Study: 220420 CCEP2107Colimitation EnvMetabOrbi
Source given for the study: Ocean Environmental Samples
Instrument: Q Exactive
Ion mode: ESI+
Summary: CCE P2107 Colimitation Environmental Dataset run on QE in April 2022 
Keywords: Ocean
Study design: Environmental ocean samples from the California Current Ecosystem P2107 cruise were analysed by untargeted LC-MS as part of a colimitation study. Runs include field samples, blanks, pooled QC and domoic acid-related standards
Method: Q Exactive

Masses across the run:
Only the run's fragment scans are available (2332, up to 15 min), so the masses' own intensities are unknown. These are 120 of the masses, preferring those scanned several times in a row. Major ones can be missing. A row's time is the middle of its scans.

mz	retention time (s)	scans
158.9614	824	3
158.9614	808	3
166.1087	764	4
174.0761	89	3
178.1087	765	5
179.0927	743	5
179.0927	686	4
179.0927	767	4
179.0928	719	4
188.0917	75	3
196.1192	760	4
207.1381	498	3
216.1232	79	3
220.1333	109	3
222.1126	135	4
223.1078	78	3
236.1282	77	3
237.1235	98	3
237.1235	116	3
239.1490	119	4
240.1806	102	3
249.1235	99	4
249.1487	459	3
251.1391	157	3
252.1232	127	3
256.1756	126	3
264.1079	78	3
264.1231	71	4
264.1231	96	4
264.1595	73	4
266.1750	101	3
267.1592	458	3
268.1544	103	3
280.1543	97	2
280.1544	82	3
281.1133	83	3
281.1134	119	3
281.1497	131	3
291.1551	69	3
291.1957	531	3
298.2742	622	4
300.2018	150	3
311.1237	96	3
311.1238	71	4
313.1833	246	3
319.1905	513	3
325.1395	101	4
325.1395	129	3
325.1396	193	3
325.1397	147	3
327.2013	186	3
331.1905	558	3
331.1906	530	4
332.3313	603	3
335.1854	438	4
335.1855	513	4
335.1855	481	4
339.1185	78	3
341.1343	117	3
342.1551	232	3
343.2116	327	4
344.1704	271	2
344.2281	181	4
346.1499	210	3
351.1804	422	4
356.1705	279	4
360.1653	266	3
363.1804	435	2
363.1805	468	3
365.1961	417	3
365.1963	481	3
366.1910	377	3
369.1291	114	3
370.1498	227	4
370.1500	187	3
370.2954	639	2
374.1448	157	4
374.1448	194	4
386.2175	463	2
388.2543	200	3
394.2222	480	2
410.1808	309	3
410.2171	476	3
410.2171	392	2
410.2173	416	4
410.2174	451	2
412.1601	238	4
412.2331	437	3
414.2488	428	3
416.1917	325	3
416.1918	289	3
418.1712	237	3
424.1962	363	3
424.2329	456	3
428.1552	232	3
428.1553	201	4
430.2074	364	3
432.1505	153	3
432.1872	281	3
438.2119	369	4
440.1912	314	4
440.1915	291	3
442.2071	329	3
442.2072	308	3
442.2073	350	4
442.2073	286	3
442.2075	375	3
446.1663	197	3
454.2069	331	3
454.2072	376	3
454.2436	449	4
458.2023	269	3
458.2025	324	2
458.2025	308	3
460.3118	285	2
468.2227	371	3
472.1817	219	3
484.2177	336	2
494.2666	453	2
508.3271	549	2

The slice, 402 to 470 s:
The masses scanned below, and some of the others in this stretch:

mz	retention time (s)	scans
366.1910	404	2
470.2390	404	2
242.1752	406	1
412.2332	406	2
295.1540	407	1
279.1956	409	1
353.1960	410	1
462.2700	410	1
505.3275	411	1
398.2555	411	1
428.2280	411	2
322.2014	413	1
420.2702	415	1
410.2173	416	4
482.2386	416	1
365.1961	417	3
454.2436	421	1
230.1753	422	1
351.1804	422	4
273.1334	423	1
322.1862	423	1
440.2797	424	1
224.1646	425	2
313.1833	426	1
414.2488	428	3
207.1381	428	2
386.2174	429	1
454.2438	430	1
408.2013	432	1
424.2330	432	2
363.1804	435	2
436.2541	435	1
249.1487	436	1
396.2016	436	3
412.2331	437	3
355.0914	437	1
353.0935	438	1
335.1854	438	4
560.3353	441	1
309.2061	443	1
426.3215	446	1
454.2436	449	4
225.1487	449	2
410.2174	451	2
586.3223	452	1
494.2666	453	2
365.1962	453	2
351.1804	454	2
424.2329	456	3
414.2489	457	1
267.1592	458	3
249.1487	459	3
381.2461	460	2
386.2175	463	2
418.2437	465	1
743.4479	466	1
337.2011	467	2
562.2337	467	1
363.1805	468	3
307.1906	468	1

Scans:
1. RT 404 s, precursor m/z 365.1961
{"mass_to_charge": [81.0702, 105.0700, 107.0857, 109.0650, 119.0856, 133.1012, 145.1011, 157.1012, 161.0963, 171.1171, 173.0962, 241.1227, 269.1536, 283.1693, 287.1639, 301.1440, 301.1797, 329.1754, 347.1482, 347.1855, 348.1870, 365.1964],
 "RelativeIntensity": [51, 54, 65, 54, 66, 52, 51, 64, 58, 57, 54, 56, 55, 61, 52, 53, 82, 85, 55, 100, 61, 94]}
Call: Likely formula C20H28O6 ([M+H]+, ion C20H29O6+). Confidence 0.83.
Peaks: 81.0702 = C6H9+; 105.0700 = C8H9+; 107.0857 = C8H11+; 109.0650 = C7H9O+; 119.0856 = C9H11+; 157.1012 = C12H13+; 161.0963 = C11H13O+; 171.1171 = C13H15+; 173.0962 = C12H13O+; 269.1536 = C18H21O2+; 283.1693 = C19H23O2+; 287.1639 = C18H23O3+; 301.1440 = C18H21O4+; 301.1797 = C19H25O3+; 329.1754 = C20H25O4+; 347.1855 = C20H27O5+; 365.1964 = C20H29O6+ (precursor)
Candidates for C20H28O6 [M+H]+, with the chance of each: C=C1C(C(C)C)=CC2(O)C3(C)CC(=O)OC4(C(O)C(C)CCC34O)C12O, p=0.19; Cinncassiol C2, CC(C)C1=CC(=O)C2(C)CC3(O)OC4(C(=O)C13C)C(O)C(C)CCC24O, p=0.03; CC1C(=O)C23CC1CCC2C12COC(O)C1C(C)(C)C(O)CC2OC3=O, p=0.03; something else, p=0.75

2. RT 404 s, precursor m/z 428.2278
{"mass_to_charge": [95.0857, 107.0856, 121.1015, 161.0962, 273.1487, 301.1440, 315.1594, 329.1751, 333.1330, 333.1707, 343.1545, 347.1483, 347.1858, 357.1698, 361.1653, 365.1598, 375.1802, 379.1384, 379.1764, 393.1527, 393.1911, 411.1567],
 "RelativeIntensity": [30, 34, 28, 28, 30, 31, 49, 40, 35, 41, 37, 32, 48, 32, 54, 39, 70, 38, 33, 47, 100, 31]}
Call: Likely formula C21H30O8 ([M+NH4]+, ion C21H34NO8+). Confidence 0.97.
Peaks: 95.0857 = C7H11+; 107.0856 = C8H11+; 161.0962 = C11H13O+; 301.1440 = C18H21O4+; 315.1594 = C19H23O4+; 329.1751 = C20H25O4+; 333.1330 = C18H21O6+; 333.1707 = C19H25O5+; 343.1545 = C20H23O5+; 347.1483 = C19H23O6+; 347.1858 = C20H27O5+; 357.1698 = C21H25O5+; 361.1653 = C20H25O6+; 365.1598 = C19H25O7+; 375.1802 = C21H27O6+; 379.1764 = C20H27O7+; 393.1911 = C21H29O7+

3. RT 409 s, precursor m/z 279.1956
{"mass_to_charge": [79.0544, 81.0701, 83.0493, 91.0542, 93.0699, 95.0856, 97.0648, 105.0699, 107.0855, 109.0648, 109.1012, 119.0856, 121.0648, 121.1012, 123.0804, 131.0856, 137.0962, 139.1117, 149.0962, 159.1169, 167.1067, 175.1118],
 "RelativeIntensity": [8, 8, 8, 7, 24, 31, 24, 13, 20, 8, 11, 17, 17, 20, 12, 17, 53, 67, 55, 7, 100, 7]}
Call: Composition C17H27O3+; not identified further. Confidence 0.99.
Peaks: 79.0544 = C6H7+; 81.0701 = C6H9+; 83.0493 = C5H7O+; 91.0542 = C7H7+; 93.0699 = C7H9+; 95.0856 = C7H11+; 97.0648 = C6H9O+; 105.0699 = C8H9+; 107.0855 = C8H11+; 109.0648 = C7H9O+; 109.1012 = C8H13+; 119.0856 = C9H11+; 121.0648 = C8H9O+; 123.0804 = C8H11O+; 131.0856 = C10H11+; 137.0962 = C9H13O+; 139.1117 = C9H15O+; 149.0962 = C10H13O+; 159.1169 = C12H15+; 167.1067 = C10H15O2+; 175.1118 = C12H15O+

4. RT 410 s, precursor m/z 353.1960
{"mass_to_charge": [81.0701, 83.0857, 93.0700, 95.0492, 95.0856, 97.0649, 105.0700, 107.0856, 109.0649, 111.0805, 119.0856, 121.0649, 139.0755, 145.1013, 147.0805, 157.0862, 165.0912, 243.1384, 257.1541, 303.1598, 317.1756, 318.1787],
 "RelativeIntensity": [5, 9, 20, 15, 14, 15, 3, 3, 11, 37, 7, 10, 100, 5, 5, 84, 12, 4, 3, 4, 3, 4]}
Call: Composition C19H29O6+; not identified further. Confidence 1.00.
Peaks: 81.0701 = C6H9+; 83.0857 = C6H11+; 93.0700 = C7H9+; 95.0492 = C6H7O+; 95.0856 = C7H11+; 97.0649 = C6H9O+; 109.0649 = C7H9O+; 111.0805 = C7H11O+; 119.0856 = C9H11+; 121.0649 = C8H9O+; 139.0755 = C8H11O2+; 147.0805 = C10H11O+; 157.0862 = C8H13O3+; 165.0912 = C10H13O2+

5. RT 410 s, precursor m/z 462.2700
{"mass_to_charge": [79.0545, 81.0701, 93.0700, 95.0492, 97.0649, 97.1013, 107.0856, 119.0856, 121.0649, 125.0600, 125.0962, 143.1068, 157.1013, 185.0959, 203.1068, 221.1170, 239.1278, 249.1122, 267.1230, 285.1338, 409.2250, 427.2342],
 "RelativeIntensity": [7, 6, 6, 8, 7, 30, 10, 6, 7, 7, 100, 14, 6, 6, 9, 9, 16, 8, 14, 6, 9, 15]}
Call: Likely formula C22H36O9 ([M+NH4]+, ion C22H40NO9+). Confidence 0.99.
Peaks: 79.0545 = C6H7+; 81.0701 = C6H9+; 93.0700 = C7H9+; 95.0492 = C6H7O+; 97.0649 = C6H9O+; 97.1013 = C7H13+; 107.0856 = C8H11+; 119.0856 = C9H11+; 121.0649 = C8H9O+; 125.0600 = C7H9O2+; 125.0962 = C8H13O+; 143.1068 = C8H15O2+; 157.1013 = C12H13+; 185.0959 = C13H13O+; 203.1068 = C13H15O2+; 221.1170 = C13H17O3+; 239.1278 = C13H19O4+; 249.1122 = C14H17O4+; 285.1338 = C14H21O6+; 427.2342 = C22H35O8+

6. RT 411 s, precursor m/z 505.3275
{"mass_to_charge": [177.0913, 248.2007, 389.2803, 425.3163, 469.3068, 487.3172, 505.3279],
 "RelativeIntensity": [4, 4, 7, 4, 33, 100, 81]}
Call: Composition C28H45N2O6+; not identified further. Confidence 0.97.
Peaks: 389.2803 = C23H37N2O3+; 425.3163 = C27H41N2O2+; 469.3068 = C28H41N2O4+; 487.3172 = C28H43N2O5+; 505.3279 = C28H45N2O6+ (precursor)

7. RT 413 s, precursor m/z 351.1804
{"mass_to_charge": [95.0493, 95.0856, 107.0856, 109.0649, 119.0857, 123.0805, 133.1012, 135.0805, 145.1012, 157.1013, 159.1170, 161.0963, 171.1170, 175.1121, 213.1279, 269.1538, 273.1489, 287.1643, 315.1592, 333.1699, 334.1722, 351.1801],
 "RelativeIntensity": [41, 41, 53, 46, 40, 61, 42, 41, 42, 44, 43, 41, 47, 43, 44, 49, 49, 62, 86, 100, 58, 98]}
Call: Composition C19H27O6+; not identified further. Confidence 0.99.
Peaks: 95.0493 = C6H7O+; 95.0856 = C7H11+; 107.0856 = C8H11+; 109.0649 = C7H9O+; 119.0857 = C9H11+; 123.0805 = C8H11O+; 157.1013 = C12H13+; 159.1170 = C12H15+; 161.0963 = C11H13O+; 171.1170 = C13H15+; 175.1121 = C12H15O+; 213.1279 = C15H17O+; 269.1538 = C18H21O2+; 273.1489 = C17H21O3+; 287.1643 = C18H23O3+; 315.1592 = C19H23O4+; 333.1699 = C19H25O5+; 351.1801 = C19H27O6+ (precursor)

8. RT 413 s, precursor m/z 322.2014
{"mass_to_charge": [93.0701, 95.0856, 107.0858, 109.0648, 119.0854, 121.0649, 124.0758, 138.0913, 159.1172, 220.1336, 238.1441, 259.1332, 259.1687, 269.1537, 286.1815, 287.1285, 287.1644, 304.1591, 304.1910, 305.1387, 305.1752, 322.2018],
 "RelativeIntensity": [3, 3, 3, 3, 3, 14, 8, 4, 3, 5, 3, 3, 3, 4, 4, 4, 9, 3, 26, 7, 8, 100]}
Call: Composition C18H28NO4+; not identified further. Confidence 1.00.
Peaks: 93.0701 = C7H9+; 95.0856 = C7H11+; 107.0858 = C8H11+; 109.0648 = C7H9O+; 119.0854 = C9H11+; 121.0649 = C8H9O+; 124.0758 = C7H10NO+; 138.0913 = C8H12NO+; 159.1172 = C12H15+; 220.1336 = C13H18NO2+; 238.1441 = C13H20NO3+; 259.1332 = C16H19O3+; 259.1687 = C17H23O2+; 269.1537 = C18H21O2+; 287.1644 = C18H23O3+; 304.1910 = C18H26NO3+; 305.1752 = C18H25O4+; 322.2018 = C18H28NO4+ (precursor)

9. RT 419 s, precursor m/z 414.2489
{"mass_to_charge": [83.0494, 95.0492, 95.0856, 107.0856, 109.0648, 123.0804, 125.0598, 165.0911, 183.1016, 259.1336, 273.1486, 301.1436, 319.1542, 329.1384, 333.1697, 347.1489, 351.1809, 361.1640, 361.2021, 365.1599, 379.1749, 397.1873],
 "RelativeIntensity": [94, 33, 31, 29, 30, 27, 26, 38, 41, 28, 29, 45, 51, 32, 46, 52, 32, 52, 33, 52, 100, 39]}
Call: Likely formula C21H32O7 ([M+NH4]+, ion C21H36NO7+). Confidence 0.93.
Peaks: 83.0494 = C5H7O+; 95.0492 = C6H7O+; 95.0856 = C7H11+; 107.0856 = C8H11+; 109.0648 = C7H9O+; 123.0804 = C8H11O+; 125.0598 = C7H9O2+; 165.0911 = C10H13O2+; 183.1016 = C10H15O3+; 301.1436 = C18H21O4+; 319.1542 = C18H23O5+; 333.1697 = C19H25O5+; 351.1809 = C19H27O6+; 361.2021 = C21H29O5+

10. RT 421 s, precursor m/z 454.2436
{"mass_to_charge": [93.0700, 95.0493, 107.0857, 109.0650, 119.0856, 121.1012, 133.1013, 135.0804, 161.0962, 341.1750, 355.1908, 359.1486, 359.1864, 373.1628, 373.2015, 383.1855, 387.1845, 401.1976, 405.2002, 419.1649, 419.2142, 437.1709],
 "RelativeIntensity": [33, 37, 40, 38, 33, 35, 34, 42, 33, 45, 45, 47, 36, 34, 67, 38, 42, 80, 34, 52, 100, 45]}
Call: Likely formula C23H32O8 ([M+NH4]+, ion C23H36NO8+). Confidence 0.96.
Peaks: 93.0700 = C7H9+; 95.0493 = C6H7O+; 107.0857 = C8H11+; 109.0650 = C7H9O+; 119.0856 = C9H11+; 161.0962 = C11H13O+; 341.1750 = C21H25O4+; 355.1908 = C22H27O4+; 359.1486 = C20H23O6+; 359.1864 = C21H27O5+; 373.2015 = C22H29O5+; 383.1855 = C23H27O5+

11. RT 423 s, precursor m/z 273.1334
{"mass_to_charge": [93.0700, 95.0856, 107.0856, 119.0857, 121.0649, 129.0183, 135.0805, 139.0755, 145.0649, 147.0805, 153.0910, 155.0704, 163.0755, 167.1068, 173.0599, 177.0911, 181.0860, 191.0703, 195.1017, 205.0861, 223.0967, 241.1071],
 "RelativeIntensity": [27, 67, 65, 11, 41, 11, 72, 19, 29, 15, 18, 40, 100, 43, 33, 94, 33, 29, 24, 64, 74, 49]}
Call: Composition C13H21O6+; not identified further. Confidence 1.00.
Peaks: 93.0700 = C7H9+; 95.0856 = C7H11+; 107.0856 = C8H11+; 119.0857 = C9H11+; 121.0649 = C8H9O+; 129.0183 = C5H5O4+; 139.0755 = C8H11O2+; 145.0649 = C10H9O+; 147.0805 = C10H11O+; 153.0910 = C9H13O2+; 155.0704 = C8H11O3+; 163.0755 = C10H11O2+; 167.1068 = C10H15O2+; 173.0599 = C11H9O2+; 177.0911 = C11H13O2+; 181.0860 = C10H13O3+; 191.0703 = C11H11O3+; 195.1017 = C11H15O3+; 205.0861 = C12H13O3+; 223.0967 = C12H15O4+; 241.1071 = C12H17O5+

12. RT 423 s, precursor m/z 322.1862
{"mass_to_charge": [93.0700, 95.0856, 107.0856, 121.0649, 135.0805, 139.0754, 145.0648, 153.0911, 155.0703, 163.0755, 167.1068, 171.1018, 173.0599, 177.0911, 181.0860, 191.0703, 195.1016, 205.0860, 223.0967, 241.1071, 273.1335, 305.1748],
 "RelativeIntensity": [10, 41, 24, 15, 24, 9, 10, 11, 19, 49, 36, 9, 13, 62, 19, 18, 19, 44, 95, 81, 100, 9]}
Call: Likely formula C14H24O7 ([M+NH4]+, ion C14H28NO7+). Confidence 0.99.
Peaks: 93.0700 = C7H9+; 95.0856 = C7H11+; 107.0856 = C8H11+; 121.0649 = C8H9O+; 139.0754 = C8H11O2+; 145.0648 = C10H9O+; 153.0911 = C9H13O2+; 155.0703 = C8H11O3+; 163.0755 = C10H11O2+; 167.1068 = C10H15O2+; 171.1018 = C9H15O3+; 173.0599 = C11H9O2+; 177.0911 = C11H13O2+; 191.0703 = C11H11O3+; 195.1016 = C11H15O3+; 205.0860 = C12H13O3+; 223.0967 = C12H15O4+; 241.1071 = C12H17O5+; 273.1335 = C13H21O6+

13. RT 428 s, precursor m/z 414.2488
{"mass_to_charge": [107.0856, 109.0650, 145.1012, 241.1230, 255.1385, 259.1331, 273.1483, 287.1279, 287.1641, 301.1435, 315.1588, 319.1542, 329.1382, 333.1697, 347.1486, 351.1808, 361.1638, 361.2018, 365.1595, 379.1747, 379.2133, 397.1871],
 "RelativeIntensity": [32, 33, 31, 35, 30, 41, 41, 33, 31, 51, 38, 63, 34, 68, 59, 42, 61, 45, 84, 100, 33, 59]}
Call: Composition C21H36NO7+; not identified further. This scan alone may not settle the call. Confidence 0.98.
Peaks: 107.0856 = C8H11+; 109.0650 = C7H9O+; 287.1641 = C18H23O3+; 301.1435 = C18H21O4+; 315.1588 = C19H23O4+; 319.1542 = C18H23O5+; 333.1697 = C19H25O5+; 351.1808 = C19H27O6+; 361.2018 = C21H29O5+

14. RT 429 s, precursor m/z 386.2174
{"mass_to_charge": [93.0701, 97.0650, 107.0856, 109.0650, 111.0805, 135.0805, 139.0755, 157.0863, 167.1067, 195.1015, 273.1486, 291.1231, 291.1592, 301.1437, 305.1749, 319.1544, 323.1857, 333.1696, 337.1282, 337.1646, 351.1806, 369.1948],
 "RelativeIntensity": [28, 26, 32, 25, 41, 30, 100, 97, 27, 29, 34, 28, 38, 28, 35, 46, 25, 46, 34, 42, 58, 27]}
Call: Likely formula C19H28O7 ([M+NH4]+, ion C19H32NO7+). Confidence 1.00.
Peaks: 93.0701 = C7H9+; 97.0650 = C6H9O+; 107.0856 = C8H11+; 109.0650 = C7H9O+; 111.0805 = C7H11O+; 139.0755 = C8H11O2+; 157.0863 = C8H13O3+; 167.1067 = C10H15O2+; 195.1015 = C11H15O3+; 273.1486 = C17H21O3+; 291.1231 = C16H19O5+; 291.1592 = C17H23O4+; 301.1437 = C18H21O4+; 305.1749 = C18H25O4+; 319.1544 = C18H23O5+; 323.1857 = C18H27O5+; 333.1696 = C19H25O5+; 337.1646 = C18H25O6+; 351.1806 = C19H27O6+

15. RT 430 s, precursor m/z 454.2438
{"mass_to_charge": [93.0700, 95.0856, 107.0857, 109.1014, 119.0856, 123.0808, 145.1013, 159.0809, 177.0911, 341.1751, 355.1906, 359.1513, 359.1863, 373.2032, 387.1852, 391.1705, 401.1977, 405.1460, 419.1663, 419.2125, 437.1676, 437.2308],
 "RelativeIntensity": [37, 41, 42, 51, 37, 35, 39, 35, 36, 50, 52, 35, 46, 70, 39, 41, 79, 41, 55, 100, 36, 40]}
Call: Likely formula C23H32O8 ([M+NH4]+, ion C23H36NO8+). Confidence 0.96.
Peaks: 93.0700 = C7H9+; 95.0856 = C7H11+; 107.0857 = C8H11+; 109.1014 = C8H13+; 119.0856 = C9H11+; 123.0808 = C8H11O+; 159.0809 = C11H11O+; 177.0911 = C11H13O2+; 341.1751 = C21H25O4+; 355.1906 = C22H27O4+; 359.1863 = C21H27O5+

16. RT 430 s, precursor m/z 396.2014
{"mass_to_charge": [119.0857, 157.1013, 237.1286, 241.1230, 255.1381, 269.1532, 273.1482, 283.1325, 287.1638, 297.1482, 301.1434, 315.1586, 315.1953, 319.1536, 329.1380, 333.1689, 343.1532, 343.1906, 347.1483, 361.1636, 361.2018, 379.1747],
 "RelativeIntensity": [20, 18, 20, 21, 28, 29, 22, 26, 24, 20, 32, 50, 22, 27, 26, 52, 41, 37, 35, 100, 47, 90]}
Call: Likely formula C20H26O7 ([M+NH4]+, ion C20H30NO7+). Confidence 0.98.
Peaks: 119.0857 = C9H11+; 157.1013 = C12H13+; 237.1286 = C17H17O+; 255.1381 = C17H19O2+; 269.1532 = C18H21O2+; 273.1482 = C17H21O3+; 283.1325 = C18H19O3+; 287.1638 = C18H23O3+; 297.1482 = C19H21O3+; 301.1434 = C18H21O4+; 315.1586 = C19H23O4+; 319.1536 = C18H23O5+; 329.1380 = C19H21O5+; 347.1483 = C19H23O6+; 379.1747 = C20H27O7+

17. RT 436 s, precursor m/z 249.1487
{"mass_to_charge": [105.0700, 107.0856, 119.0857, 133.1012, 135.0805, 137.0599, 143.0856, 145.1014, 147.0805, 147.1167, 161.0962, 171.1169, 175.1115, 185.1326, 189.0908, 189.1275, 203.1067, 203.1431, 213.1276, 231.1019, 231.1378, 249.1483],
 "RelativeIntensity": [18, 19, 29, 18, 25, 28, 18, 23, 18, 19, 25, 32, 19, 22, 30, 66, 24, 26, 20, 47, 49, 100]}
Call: Likely formula C15H20O3 ([M+H]+, ion C15H21O3+). Confidence 0.79.
Peaks: 105.0700 = C8H9+; 107.0856 = C8H11+; 119.0857 = C9H11+; 137.0599 = C8H9O2+; 143.0856 = C11H11+; 147.0805 = C10H11O+; 147.1167 = C11H15+; 161.0962 = C11H13O+; 171.1169 = C13H15+; 175.1115 = C12H15O+; 185.1326 = C14H17+; 189.0908 = C12H13O2+; 189.1275 = C13H17O+; 203.1067 = C13H15O2+; 203.1431 = C14H19O+; 213.1276 = C15H17O+; 231.1378 = C15H19O2+; 249.1483 = C15H21O3+ (precursor)

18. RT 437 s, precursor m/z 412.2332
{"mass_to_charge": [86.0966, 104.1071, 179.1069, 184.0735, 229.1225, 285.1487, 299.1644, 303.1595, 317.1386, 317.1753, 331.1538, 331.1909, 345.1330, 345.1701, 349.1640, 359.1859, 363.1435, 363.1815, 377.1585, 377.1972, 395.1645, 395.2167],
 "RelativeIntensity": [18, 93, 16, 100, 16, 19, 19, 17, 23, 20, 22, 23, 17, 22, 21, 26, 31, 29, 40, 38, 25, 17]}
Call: Losses from the precursor: H2O + NH3 to 377.1972. Low-mass fragments fit 104.1071 C5H14NO+, 86.0966 C5H12N+. Commonly read as 104.1071 (choline), though other structures fit.

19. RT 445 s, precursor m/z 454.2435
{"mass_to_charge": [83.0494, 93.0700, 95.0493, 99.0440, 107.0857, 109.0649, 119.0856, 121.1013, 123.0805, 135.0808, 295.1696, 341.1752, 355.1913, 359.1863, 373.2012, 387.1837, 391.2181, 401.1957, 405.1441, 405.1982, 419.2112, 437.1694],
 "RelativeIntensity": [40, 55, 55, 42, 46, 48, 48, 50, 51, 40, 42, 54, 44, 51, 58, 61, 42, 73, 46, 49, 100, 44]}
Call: Likely formula C23H32O8 ([M+NH4]+, ion C23H36NO8+). Confidence 0.95.
Peaks: 83.0494 = C5H7O+; 93.0700 = C7H9+; 95.0493 = C6H7O+; 99.0440 = C5H7O2+; 107.0857 = C8H11+; 109.0649 = C7H9O+; 119.0856 = C9H11+; 123.0805 = C8H11O+; 295.1696 = C20H23O2+; 341.1752 = C21H25O4+; 355.1913 = C22H27O4+; 359.1863 = C21H27O5+; 373.2012 = C22H29O5+; 401.1957 = C23H29O6+

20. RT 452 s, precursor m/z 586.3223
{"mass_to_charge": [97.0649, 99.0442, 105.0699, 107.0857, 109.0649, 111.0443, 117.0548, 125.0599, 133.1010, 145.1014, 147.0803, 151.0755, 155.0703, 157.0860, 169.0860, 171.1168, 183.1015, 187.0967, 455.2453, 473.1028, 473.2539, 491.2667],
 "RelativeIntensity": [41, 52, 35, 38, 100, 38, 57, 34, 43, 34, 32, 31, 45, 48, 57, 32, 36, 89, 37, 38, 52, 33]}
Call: Composition C29H48NO11+; not identified further. Confidence 0.99.
Peaks: 97.0649 = C6H9O+; 99.0442 = C5H7O2+; 105.0699 = C8H9+; 107.0857 = C8H11+; 109.0649 = C7H9O+; 111.0443 = C6H7O2+; 117.0548 = C5H9O3+; 125.0599 = C7H9O2+; 147.0803 = C10H11O+; 151.0755 = C9H11O2+; 155.0703 = C8H11O3+; 157.0860 = C8H13O3+; 169.0860 = C9H13O3+; 171.1168 = C13H15+; 183.1015 = C10H15O3+; 187.0967 = C9H15O4+; 473.2539 = C27H37O7+

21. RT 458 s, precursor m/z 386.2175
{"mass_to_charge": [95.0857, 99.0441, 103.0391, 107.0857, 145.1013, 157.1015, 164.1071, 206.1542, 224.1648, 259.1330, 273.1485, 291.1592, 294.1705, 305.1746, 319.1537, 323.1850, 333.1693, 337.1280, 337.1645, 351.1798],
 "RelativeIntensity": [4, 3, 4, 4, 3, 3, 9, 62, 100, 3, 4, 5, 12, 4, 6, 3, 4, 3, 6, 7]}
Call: Composition C19H32NO7+; not identified further. Confidence 1.00.
Peaks: 103.0391 = C4H7O3+; 164.1071 = C10H14NO+; 206.1542 = C13H20NO+; 224.1648 = C13H22NO2+; 273.1485 = C17H21O3+; 291.1592 = C17H23O4+; 294.1705 = C16H24NO4+; 319.1537 = C18H23O5+; 337.1645 = C18H25O6+; 351.1798 = C19H27O6+

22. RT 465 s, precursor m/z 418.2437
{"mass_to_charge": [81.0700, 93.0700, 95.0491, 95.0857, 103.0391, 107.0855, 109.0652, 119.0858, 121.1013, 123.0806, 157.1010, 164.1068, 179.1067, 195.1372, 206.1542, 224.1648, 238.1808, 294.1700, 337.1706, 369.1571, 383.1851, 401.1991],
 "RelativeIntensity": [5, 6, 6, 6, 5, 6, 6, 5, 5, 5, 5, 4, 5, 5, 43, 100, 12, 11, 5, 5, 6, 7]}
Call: Tentative composition C20H36NO8+. Another ion of the same compound would help confirm this. Confidence 0.73.
Peaks: 81.0700 = C6H9+; 93.0700 = C7H9+; 95.0491 = C6H7O+; 95.0857 = C7H11+; 103.0391 = C4H7O3+; 107.0855 = C8H11+; 109.0652 = C7H9O+; 119.0858 = C9H11+; 123.0806 = C8H11O+; 157.1010 = C12H13+; 164.1068 = C10H14NO+; 179.1067 = C11H15O2+; 195.1372 = C12H19O2+; 206.1542 = C13H20NO+; 224.1648 = C13H22NO2+; 238.1808 = C14H24NO2+

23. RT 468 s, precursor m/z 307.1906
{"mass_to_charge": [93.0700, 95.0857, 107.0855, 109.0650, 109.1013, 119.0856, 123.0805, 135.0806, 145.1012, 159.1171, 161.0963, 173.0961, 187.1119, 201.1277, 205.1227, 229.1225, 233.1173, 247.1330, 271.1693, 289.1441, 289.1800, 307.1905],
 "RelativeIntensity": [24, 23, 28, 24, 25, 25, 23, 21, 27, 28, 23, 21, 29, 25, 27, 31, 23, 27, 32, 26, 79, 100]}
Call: Level 3: related to the [M+H-H2O]+ ion of artemisinin, CC1CCC2C(C)C(=O)OC3OC4(C)CCC1C32OO4, with +C3H6 (+42.0470 Da). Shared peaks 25, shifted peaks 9. That gives C18H27O4+. The scaffold is a hypothesis.
Peaks: 93.0700 = C7H9+; 95.0857 = C7H11+; 107.0855 = C8H11+; 109.0650 = C7H9O+; 109.1013 = C8H13+; 119.0856 = C9H11+; 123.0805 = C8H11O+; 159.1171 = C12H15+; 161.0963 = C11H13O+; 173.0961 = C12H13O+; 187.1119 = C13H15O+; 201.1277 = C14H17O+; 205.1227 = C13H17O2+; 229.1225 = C15H17O2+; 247.1330 = C15H19O3+; 271.1693 = C18H23O2+; 289.1800 = C18H25O3+; 307.1905 = C18H27O4+ (precursor)

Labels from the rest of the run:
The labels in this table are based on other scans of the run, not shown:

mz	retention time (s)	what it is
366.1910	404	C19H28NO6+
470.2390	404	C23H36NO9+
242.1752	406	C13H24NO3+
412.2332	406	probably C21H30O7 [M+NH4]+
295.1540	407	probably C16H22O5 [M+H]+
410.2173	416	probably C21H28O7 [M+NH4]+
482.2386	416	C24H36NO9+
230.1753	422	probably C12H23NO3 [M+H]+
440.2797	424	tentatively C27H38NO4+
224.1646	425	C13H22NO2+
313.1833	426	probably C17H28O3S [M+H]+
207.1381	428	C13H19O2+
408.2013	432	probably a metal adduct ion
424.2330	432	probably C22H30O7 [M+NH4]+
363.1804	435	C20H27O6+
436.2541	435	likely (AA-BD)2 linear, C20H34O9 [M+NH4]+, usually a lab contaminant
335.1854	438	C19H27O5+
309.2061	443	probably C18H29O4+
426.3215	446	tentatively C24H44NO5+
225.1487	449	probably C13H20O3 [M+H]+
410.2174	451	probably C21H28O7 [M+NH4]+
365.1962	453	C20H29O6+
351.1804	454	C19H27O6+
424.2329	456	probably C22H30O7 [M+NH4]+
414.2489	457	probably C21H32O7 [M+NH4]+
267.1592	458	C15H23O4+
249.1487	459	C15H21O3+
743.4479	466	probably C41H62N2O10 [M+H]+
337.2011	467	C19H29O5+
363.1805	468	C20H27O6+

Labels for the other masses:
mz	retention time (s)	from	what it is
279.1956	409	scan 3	C17H27O3+
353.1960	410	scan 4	C19H29O6+
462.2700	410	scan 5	probably C22H36O9 [M+NH4]+
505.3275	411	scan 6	C28H45N2O6+
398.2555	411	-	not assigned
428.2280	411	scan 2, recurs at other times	probably C21H30O8 [M+NH4]+ (perhaps background, or a peak's tail)
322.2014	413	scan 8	C18H28NO4+
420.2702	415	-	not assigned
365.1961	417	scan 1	probably C20H28O6 [M+H]+
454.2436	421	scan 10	probably C23H32O8 [M+NH4]+
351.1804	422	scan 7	C19H27O6+
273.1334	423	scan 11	C13H21O6+
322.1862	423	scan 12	probably C14H24O7 [M+NH4]+
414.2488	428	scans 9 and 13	probably C21H32O7 [M+NH4]+
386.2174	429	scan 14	probably C19H28O7 [M+NH4]+
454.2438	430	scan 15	probably C23H32O8 [M+NH4]+
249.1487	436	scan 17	probably C15H20O3 [M+H]+
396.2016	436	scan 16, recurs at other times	probably C20H26O7 [M+NH4]+ (perhaps background, or a peak's tail)
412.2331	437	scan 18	not assigned
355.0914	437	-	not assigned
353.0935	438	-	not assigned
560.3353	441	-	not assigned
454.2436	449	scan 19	probably C23H32O8 [M+NH4]+
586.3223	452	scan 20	C29H48NO11+
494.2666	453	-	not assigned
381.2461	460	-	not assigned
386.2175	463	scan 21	C19H32NO7+
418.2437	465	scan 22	tentatively C20H36NO8+
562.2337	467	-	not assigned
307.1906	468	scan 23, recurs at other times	C18H27O4+ (perhaps background, or a peak's tail)